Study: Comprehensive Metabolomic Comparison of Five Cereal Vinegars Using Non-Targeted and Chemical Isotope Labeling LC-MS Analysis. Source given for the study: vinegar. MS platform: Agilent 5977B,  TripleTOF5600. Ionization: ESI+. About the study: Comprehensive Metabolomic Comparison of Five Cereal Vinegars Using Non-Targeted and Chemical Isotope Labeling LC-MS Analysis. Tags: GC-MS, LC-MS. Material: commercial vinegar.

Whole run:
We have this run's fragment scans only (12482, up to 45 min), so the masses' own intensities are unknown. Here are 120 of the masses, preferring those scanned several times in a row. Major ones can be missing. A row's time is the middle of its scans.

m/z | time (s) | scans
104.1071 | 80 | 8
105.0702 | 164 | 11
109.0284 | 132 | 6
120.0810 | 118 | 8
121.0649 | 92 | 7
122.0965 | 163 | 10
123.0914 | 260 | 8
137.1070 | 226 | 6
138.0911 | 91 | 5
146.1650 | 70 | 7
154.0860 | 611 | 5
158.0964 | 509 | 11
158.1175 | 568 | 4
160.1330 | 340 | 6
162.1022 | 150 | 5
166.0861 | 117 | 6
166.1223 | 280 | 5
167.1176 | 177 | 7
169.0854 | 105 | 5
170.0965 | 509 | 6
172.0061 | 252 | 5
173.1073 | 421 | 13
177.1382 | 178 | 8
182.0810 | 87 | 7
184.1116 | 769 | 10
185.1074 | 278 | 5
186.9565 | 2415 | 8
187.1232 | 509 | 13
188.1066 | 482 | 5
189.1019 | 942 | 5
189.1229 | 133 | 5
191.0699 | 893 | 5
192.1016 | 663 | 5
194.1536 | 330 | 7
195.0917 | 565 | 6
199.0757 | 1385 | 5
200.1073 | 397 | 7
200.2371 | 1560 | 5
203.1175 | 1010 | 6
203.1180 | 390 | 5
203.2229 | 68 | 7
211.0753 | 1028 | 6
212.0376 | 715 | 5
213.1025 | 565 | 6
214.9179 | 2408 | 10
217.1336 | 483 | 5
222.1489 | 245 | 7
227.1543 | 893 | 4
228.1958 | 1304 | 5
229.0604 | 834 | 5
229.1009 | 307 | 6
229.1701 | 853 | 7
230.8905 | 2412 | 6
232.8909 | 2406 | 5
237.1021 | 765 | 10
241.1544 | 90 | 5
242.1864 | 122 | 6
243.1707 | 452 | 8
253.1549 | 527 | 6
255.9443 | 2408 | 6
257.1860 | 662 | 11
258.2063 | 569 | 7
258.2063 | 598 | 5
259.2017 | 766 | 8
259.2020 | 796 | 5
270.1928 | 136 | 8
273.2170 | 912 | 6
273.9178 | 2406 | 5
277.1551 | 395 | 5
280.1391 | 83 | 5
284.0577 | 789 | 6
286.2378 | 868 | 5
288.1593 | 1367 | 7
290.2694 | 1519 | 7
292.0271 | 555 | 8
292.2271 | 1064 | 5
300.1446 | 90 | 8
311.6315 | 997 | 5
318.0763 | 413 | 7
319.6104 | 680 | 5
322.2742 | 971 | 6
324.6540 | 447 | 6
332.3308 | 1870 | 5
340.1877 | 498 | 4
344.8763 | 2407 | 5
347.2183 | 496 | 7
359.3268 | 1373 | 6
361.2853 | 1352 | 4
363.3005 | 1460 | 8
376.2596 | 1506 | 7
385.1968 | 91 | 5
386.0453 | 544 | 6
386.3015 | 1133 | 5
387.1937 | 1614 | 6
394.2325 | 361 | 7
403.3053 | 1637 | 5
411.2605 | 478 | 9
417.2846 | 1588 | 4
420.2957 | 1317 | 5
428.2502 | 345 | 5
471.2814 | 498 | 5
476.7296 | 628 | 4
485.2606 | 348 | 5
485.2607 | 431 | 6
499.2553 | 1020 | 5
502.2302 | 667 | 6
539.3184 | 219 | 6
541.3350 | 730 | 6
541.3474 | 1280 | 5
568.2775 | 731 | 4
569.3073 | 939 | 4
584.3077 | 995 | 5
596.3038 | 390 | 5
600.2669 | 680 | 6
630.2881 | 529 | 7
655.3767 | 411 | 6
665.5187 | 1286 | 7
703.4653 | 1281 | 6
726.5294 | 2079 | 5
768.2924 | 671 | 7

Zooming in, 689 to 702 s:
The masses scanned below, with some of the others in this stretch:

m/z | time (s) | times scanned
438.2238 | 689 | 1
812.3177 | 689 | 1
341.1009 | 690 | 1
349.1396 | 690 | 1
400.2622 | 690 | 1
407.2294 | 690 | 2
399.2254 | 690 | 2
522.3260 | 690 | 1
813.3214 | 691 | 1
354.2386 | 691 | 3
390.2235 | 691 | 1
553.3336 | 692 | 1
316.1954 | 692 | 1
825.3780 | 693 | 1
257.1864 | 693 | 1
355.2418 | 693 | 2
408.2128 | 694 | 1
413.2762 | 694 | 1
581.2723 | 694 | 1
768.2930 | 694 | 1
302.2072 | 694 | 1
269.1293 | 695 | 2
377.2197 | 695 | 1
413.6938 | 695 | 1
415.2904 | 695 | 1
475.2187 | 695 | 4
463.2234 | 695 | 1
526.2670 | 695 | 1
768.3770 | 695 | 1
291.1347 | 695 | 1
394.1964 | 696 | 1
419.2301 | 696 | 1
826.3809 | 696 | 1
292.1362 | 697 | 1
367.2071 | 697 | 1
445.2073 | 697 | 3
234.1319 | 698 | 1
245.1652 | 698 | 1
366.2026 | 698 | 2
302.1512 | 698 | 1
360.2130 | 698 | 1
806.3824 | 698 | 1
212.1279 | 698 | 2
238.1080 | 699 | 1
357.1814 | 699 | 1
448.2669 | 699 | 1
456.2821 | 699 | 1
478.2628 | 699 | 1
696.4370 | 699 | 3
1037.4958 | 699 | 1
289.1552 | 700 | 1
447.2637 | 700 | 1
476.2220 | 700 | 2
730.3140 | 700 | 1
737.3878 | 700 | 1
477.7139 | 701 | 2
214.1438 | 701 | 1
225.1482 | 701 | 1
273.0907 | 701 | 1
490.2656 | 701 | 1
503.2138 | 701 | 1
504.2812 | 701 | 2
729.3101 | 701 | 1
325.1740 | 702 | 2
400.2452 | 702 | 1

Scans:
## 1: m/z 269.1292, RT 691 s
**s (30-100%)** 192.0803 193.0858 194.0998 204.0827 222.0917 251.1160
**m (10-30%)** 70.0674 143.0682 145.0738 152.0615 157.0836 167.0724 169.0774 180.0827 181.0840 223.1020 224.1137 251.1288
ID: Likely formula C16H16N2O2 ([M+H]+, ion C16H17N2O2+).

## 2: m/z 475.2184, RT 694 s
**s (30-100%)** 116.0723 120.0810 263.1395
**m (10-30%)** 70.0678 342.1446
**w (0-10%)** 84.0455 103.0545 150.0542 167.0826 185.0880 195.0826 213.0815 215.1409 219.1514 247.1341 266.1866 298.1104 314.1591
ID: Likely formula C23H30N4O7 ([M+H]+, ion C23H31N4O7+).
Fragment ions:
84.0455: C4H6NO+
103.0545: C8H7+
120.0810: C8H10N+
167.0826: C8H11N2O2+
215.1409: C10H19N2O3+
247.1341: C15H19O3+
263.1395: C14H19N2O3+
266.1866: C14H24N3O2+
342.1446: C18H20N3O4+
Candidates for C23H32N4O8 [M+H-H2O]+, with the chance of each:
CC(O)C(NC(=O)C(N)CCC(=O)O)C(=O)NC(Cc1ccccc1)C(=O)N1CCCC1C(=O)O (in silico), p=0.13
not listed, p=0.87

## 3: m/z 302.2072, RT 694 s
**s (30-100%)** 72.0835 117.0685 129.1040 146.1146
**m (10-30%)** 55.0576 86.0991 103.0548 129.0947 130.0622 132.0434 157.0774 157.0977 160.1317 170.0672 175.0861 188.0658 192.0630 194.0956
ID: No annotation.

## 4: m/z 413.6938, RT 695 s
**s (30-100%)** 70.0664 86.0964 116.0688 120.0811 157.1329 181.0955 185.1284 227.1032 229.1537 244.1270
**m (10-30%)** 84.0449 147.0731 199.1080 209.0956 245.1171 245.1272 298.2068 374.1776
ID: By mass alone: 120.0811 C8H10N+, 86.0964 C5H12N+, 84.0449 C4H6NO+, 70.0664 C4H8N+.

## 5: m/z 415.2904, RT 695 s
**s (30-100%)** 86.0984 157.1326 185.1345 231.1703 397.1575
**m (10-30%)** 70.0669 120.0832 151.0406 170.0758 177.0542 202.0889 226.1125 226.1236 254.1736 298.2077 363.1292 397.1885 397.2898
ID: Unassigned.

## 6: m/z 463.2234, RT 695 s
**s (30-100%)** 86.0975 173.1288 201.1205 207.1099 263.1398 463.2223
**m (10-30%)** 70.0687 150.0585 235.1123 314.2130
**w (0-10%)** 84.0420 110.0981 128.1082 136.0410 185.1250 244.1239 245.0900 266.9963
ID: By mass alone: 128.1082 C7H14NO+, 86.0975 C5H12N+.

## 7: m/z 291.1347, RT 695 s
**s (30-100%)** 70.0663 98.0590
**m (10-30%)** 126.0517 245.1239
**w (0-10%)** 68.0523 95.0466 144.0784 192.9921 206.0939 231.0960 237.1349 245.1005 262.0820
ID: The ion is C15H19N2O4+. A better scan would help confirm this.

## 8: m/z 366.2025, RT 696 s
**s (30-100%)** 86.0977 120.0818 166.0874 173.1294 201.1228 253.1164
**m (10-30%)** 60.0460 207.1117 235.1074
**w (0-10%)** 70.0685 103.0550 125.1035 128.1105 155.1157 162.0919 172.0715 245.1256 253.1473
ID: Likely formula C18H27N3O5 ([M+H]+, ion C18H28N3O5+). Class: Polypeptides.
Fragment ions:
86.0977: C5H12N+
103.0550: C8H7+
120.0818: C8H10N+
162.0919: C10H12NO+
166.0874: C9H12NO2+
172.0715: C6H10N3O3+
173.1294: C8H17N2O2+
201.1228: C9H17N2O3+
235.1074: C12H15N2O3+
Candidates for C18H27N3O5 [M+H]+, with the chance of each:
Ile-Ser-Phe, CCC(C)C(N)C(=O)NC(CO)C(=O)NC(Cc1ccccc1)C(=O)O, p=0.50
Leu-Ser-Phe, CC(C)CC(N)C(=O)NC(CO)C(=O)NC(Cc1ccccc1)C(=O)O, p=0.12
not listed, p=0.38

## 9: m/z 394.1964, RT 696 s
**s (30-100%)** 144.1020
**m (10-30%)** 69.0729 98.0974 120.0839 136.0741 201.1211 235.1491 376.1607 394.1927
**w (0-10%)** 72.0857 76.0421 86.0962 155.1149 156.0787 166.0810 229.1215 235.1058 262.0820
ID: Likely formula C19H27N3O6 ([M+H]+, ion C19H28N3O6+). Class: Polypeptides.
Fragment ions:
86.0962: C5H12N+
98.0974: C6H12N+
144.1020: C7H14NO2+
235.1491: C18H19+
262.0820: C12H12N3O4+

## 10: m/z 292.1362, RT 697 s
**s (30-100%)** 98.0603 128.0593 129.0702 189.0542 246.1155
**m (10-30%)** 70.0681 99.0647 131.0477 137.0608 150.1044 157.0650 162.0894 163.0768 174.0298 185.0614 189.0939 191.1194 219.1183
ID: Best ion formula, uncertain: C16H22NO2S+.

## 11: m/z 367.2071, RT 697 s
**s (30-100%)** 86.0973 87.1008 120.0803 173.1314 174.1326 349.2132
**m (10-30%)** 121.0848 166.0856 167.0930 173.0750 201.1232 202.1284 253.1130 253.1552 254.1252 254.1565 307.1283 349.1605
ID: By mass alone: 86.0973 C5H12N+.

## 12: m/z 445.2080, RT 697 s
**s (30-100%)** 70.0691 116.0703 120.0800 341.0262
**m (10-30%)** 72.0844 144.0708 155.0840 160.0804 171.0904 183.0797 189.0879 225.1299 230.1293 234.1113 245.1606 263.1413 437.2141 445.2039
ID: Best ion formula, uncertain: C22H29N4O6+.
Fragment ions:
116.0703: C5H10NO2+
120.0800: C8H10N+
189.0879: C7H13N2O4+
230.1293: C13H16N3O+
245.1606: C10H21N4O3+
263.1413: C14H19N2O3+

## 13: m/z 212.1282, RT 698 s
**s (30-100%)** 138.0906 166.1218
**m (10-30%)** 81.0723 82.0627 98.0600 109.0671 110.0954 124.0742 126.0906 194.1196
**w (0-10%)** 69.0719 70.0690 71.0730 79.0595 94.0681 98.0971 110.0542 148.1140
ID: Likely formula C11H17NO3 ([M+H]+, ion C11H18NO3+).

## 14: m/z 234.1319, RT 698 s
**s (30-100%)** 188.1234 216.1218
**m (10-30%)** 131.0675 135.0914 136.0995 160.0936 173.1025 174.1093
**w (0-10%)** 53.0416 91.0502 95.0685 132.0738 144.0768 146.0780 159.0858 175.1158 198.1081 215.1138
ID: Losses from the precursor: H2O to 216.1218. By mass alone: 135.0914 C8H11N2+.

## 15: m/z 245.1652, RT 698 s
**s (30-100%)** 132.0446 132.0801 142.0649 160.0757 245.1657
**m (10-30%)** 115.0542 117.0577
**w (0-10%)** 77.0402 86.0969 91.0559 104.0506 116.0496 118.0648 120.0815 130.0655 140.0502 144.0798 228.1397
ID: Likely formula C15H20N2O ([M+H]+, ion C15H21N2O+).
Fragment ions:
104.0506: C7H6N+
115.0542: C9H7+
116.0496: C8H6N+
117.0577: C8H7N+•
118.0648: C8H8N+
130.0655: C9H8N+
132.0446: C8H6NO+
132.0801: C9H10N+
142.0649: C10H8N+
160.0757: C10H10NO+ (C5H11N lost)
245.1657: C15H21N2O+ (precursor)
Candidates for C15H20N2O [M+H]+, with the chance of each:
2'-(2-methylpropyl)spiro[1H-indole-3,3'-pyrrolidine]-2-one, CC(C)CC1NCCC12C(=O)Nc1ccccc12 (in silico), p=0.08
2'-tert-butylspiro[1H-indole-3,3'-pyrrolidine]-2-one, CC(C)(C)C1NCCC12C(=O)Nc1ccccc12, p=0.06
not listed, p=0.86

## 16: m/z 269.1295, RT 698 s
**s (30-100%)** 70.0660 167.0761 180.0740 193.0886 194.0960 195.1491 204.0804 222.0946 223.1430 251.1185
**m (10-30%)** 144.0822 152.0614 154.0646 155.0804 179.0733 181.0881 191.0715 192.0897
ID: Best ion formula, uncertain: C16H17N2O2+.
Fragment ions:
70.0660: C4H8N+
144.0822: C10H10N+
152.0614: C12H8+•
154.0646: C11H8N+
179.0733: C13H9N+•
181.0881: C13H11N+•
192.0897: C10H12N2O2+•
193.0886: C14H11N+•
194.0960: C14H12N+ (C2H5NO2 lost)
204.0804: C15H10N+
251.1185: C16H15N2O+ (H2O lost)
Candidates for C16H16N2O2 [M+H]+, with the chance of each:
Lysergic acid, CN1CC(C(=O)O)C=C2c3cccc4[nH]cc(c34)CC21, p=0.23
Rugulovasine B, CNC1Cc2c[nH]c3cccc(c23)C12C=C(C)C(=O)O2, p=0.08
CN1CC(C(=O)O)=CC2c3cccc4[nH]cc(c34)CC21, p=0.04
not listed, p=0.65

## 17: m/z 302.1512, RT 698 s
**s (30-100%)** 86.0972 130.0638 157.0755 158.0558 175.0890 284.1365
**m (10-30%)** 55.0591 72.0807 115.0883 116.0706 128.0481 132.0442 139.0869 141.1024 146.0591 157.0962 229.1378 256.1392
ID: Tentatively CC(C)C1NC(=O)C2CC3(O)c4ccccc4NC3N2C1=O or a related isomer (C16H19N3O3, [M+H]+).
Fragment ions:
72.0807: C4H10N+
86.0972: C5H12N+
116.0706: C5H10NO2+
132.0442: C8H6NO+
139.0869: C7H11N2O+
141.1024: C7H13N2O+
157.0755: C10H9N2+
158.0558: C5H8N3O3+

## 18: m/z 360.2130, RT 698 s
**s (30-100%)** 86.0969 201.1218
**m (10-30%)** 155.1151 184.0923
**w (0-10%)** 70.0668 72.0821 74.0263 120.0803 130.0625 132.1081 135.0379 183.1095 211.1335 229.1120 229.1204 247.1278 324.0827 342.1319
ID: The ion is C16H30N3O6+. A better scan would help confirm this.

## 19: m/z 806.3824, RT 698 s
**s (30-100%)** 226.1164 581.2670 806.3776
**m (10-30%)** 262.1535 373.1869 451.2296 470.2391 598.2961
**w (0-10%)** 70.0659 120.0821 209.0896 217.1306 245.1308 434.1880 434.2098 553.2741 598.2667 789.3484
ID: By mass alone: 120.0821 C8H10N+, 70.0659 C4H8N+.

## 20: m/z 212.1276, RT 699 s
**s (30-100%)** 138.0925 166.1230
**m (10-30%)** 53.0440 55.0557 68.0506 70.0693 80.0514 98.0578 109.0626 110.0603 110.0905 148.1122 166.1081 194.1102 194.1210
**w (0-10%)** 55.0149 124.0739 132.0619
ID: The ion is C11H18NO3+.
Fragment ions:
68.0506: C4H6N+
110.0603: C6H8NO+
138.0925: C8H12NO+ (C3H6O2 lost)
148.1122: C10H14N+ (CH2O2 + H2O lost)
166.1230: C10H16NO+ (CH2O2 lost)

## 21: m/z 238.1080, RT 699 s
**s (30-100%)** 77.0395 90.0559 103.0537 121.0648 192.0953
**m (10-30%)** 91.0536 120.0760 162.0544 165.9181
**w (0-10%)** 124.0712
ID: Best ion formula, uncertain: C12H16NO4+. A better scan would help confirm this.
Fragment ions:
77.0395: C6H5+
90.0559: C3H8NO2+
91.0536: C7H7+
103.0537: C8H7+
121.0648: C8H9O+
162.0544: C9H8NO2+ (C3H8O2 lost)

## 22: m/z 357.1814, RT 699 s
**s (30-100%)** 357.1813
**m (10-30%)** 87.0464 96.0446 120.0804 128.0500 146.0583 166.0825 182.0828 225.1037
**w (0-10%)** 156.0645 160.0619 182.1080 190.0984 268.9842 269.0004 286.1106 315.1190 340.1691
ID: Likely formula C20H24N2O4 ([M+H]+, ion C20H25N2O4+). Class: Carboxylic acids and derivatives. A better scan would help confirm this.
Fragment ions:
96.0446: C5H6NO+
120.0804: C8H10N+
128.0500: C9H6N+
160.0619: C6H10NO4+
182.0828: C9H12NO3+
190.0984: C12H14O2+•
225.1037: C14H13N2O+
357.1813: C20H25N2O4+ (precursor)

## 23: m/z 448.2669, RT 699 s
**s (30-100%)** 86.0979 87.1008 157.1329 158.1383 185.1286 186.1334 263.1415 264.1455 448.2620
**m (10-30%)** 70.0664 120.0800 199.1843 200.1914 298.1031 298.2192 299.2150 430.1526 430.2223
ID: By mass alone: 70.0664 C4H8N+.

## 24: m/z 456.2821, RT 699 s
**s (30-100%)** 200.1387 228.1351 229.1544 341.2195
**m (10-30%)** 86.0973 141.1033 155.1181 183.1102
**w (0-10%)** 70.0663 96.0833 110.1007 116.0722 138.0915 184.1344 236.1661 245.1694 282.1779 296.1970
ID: Likely formula C21H37N5O6 ([M+H]+, ion C21H38N5O6+).
Fragment ions:
70.0663: C4H8N+
86.0973: C5H12N+
138.0915: C8H12NO+
141.1033: C7H13N2O+
155.1181: C8H15N2O+
183.1102: C4H15N4O4+
200.1387: C9H18N3O2+
228.1351: C10H18N3O3+
229.1544: C11H21N2O3+
282.1779: C9H24N5O5+
341.2195: C16H29N4O4+

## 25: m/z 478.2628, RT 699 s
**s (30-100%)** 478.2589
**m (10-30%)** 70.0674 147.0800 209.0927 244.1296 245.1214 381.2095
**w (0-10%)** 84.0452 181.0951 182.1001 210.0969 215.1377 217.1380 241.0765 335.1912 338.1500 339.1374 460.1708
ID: By mass alone: 84.0452 C4H6NO+.

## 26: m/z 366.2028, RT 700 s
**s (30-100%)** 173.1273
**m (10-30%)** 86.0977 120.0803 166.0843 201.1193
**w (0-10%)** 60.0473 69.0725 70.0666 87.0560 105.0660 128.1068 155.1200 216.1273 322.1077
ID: Best ion formula, uncertain: C18H28N3O5+. A better scan would help confirm this.

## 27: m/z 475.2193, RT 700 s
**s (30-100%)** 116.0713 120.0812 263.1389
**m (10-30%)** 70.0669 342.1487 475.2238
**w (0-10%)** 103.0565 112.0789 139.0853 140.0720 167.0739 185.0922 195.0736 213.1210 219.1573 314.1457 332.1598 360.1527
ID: Likely formula C23H30N4O7 ([M+H]+, ion C23H31N4O7+).
Fragment ions:
116.0713: C5H10NO2+
120.0812: C8H10N+
140.0720: C7H10NO2+
185.0922: C8H13N2O3+
195.0736: C4H11N4O5+
213.1210: C5H17N4O5+
263.1389: C14H19N2O3+
332.1598: C17H22N3O4+
475.2238: C23H31N4O7+ (precursor)
Candidates for C23H32N4O8 [M+H-H2O]+, with the chance of each:
CC(O)C(NC(=O)C(N)CCC(=O)O)C(=O)NC(Cc1ccccc1)C(=O)N1CCCC1C(=O)O (in silico), p=0.13
not listed, p=0.87

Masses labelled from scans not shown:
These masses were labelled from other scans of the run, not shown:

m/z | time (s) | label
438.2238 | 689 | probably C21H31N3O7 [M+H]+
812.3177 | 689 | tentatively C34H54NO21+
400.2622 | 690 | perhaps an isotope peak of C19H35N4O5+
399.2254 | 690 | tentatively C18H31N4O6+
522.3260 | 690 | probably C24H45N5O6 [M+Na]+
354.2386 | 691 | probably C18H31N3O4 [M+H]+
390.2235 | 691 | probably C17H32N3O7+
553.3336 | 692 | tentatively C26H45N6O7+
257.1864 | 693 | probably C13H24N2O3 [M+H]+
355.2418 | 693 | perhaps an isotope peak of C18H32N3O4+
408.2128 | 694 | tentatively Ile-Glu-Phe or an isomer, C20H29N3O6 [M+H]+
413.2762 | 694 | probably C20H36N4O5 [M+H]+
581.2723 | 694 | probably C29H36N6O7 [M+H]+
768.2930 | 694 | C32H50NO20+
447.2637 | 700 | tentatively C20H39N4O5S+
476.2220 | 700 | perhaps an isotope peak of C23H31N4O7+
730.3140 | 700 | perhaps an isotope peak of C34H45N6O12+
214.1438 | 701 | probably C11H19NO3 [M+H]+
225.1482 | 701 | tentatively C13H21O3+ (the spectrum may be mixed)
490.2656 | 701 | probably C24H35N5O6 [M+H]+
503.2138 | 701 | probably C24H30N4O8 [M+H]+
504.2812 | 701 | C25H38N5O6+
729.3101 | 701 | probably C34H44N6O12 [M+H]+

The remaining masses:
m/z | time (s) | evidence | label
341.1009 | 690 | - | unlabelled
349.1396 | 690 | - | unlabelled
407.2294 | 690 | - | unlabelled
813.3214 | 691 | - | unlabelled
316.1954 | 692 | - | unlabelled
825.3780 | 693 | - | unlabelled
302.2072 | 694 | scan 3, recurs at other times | unlabelled (perhaps background, or a peak's tail)
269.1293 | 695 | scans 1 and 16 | probably C16H16N2O2 [M+H]+
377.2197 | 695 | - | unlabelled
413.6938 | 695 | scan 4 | unlabelled
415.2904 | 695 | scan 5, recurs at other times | unlabelled (perhaps background, or a peak's tail)
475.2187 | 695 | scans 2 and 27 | probably C23H30N4O7 [M+H]+
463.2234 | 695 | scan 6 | unlabelled
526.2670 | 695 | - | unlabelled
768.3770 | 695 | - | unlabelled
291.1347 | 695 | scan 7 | probably C15H19N2O4+
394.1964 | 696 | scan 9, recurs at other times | probably C19H27N3O6 [M+H]+ (perhaps background, or a peak's tail)
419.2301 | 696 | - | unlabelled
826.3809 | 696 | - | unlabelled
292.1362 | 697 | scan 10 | tentatively C16H22NO2S+
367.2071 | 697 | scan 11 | unlabelled
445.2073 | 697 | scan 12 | tentatively C22H29N4O6+
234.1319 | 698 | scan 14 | unlabelled
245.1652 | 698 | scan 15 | probably C15H20N2O [M+H]+
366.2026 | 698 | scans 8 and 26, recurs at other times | probably C18H27N3O5 [M+H]+ (perhaps background, or a peak's tail)
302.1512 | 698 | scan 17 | tentatively CC(C)C1NC(=O)C2CC3(O)c4ccccc4NC3N2C1=O or an isomer, C16H19N3O3 [M+H]+
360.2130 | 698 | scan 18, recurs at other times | probably C16H30N3O6+ (perhaps background, or a peak's tail)
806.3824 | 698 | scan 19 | unlabelled
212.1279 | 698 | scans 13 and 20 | probably C11H17NO3 [M+H]+
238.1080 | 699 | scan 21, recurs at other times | tentatively C12H16NO4+ (perhaps background, or a peak's tail)
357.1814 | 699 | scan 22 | probably C20H24N2O4 [M+H]+
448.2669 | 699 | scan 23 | unlabelled
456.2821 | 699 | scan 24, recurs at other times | probably C21H37N5O6 [M+H]+ (perhaps background, or a peak's tail)
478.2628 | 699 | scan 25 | unlabelled
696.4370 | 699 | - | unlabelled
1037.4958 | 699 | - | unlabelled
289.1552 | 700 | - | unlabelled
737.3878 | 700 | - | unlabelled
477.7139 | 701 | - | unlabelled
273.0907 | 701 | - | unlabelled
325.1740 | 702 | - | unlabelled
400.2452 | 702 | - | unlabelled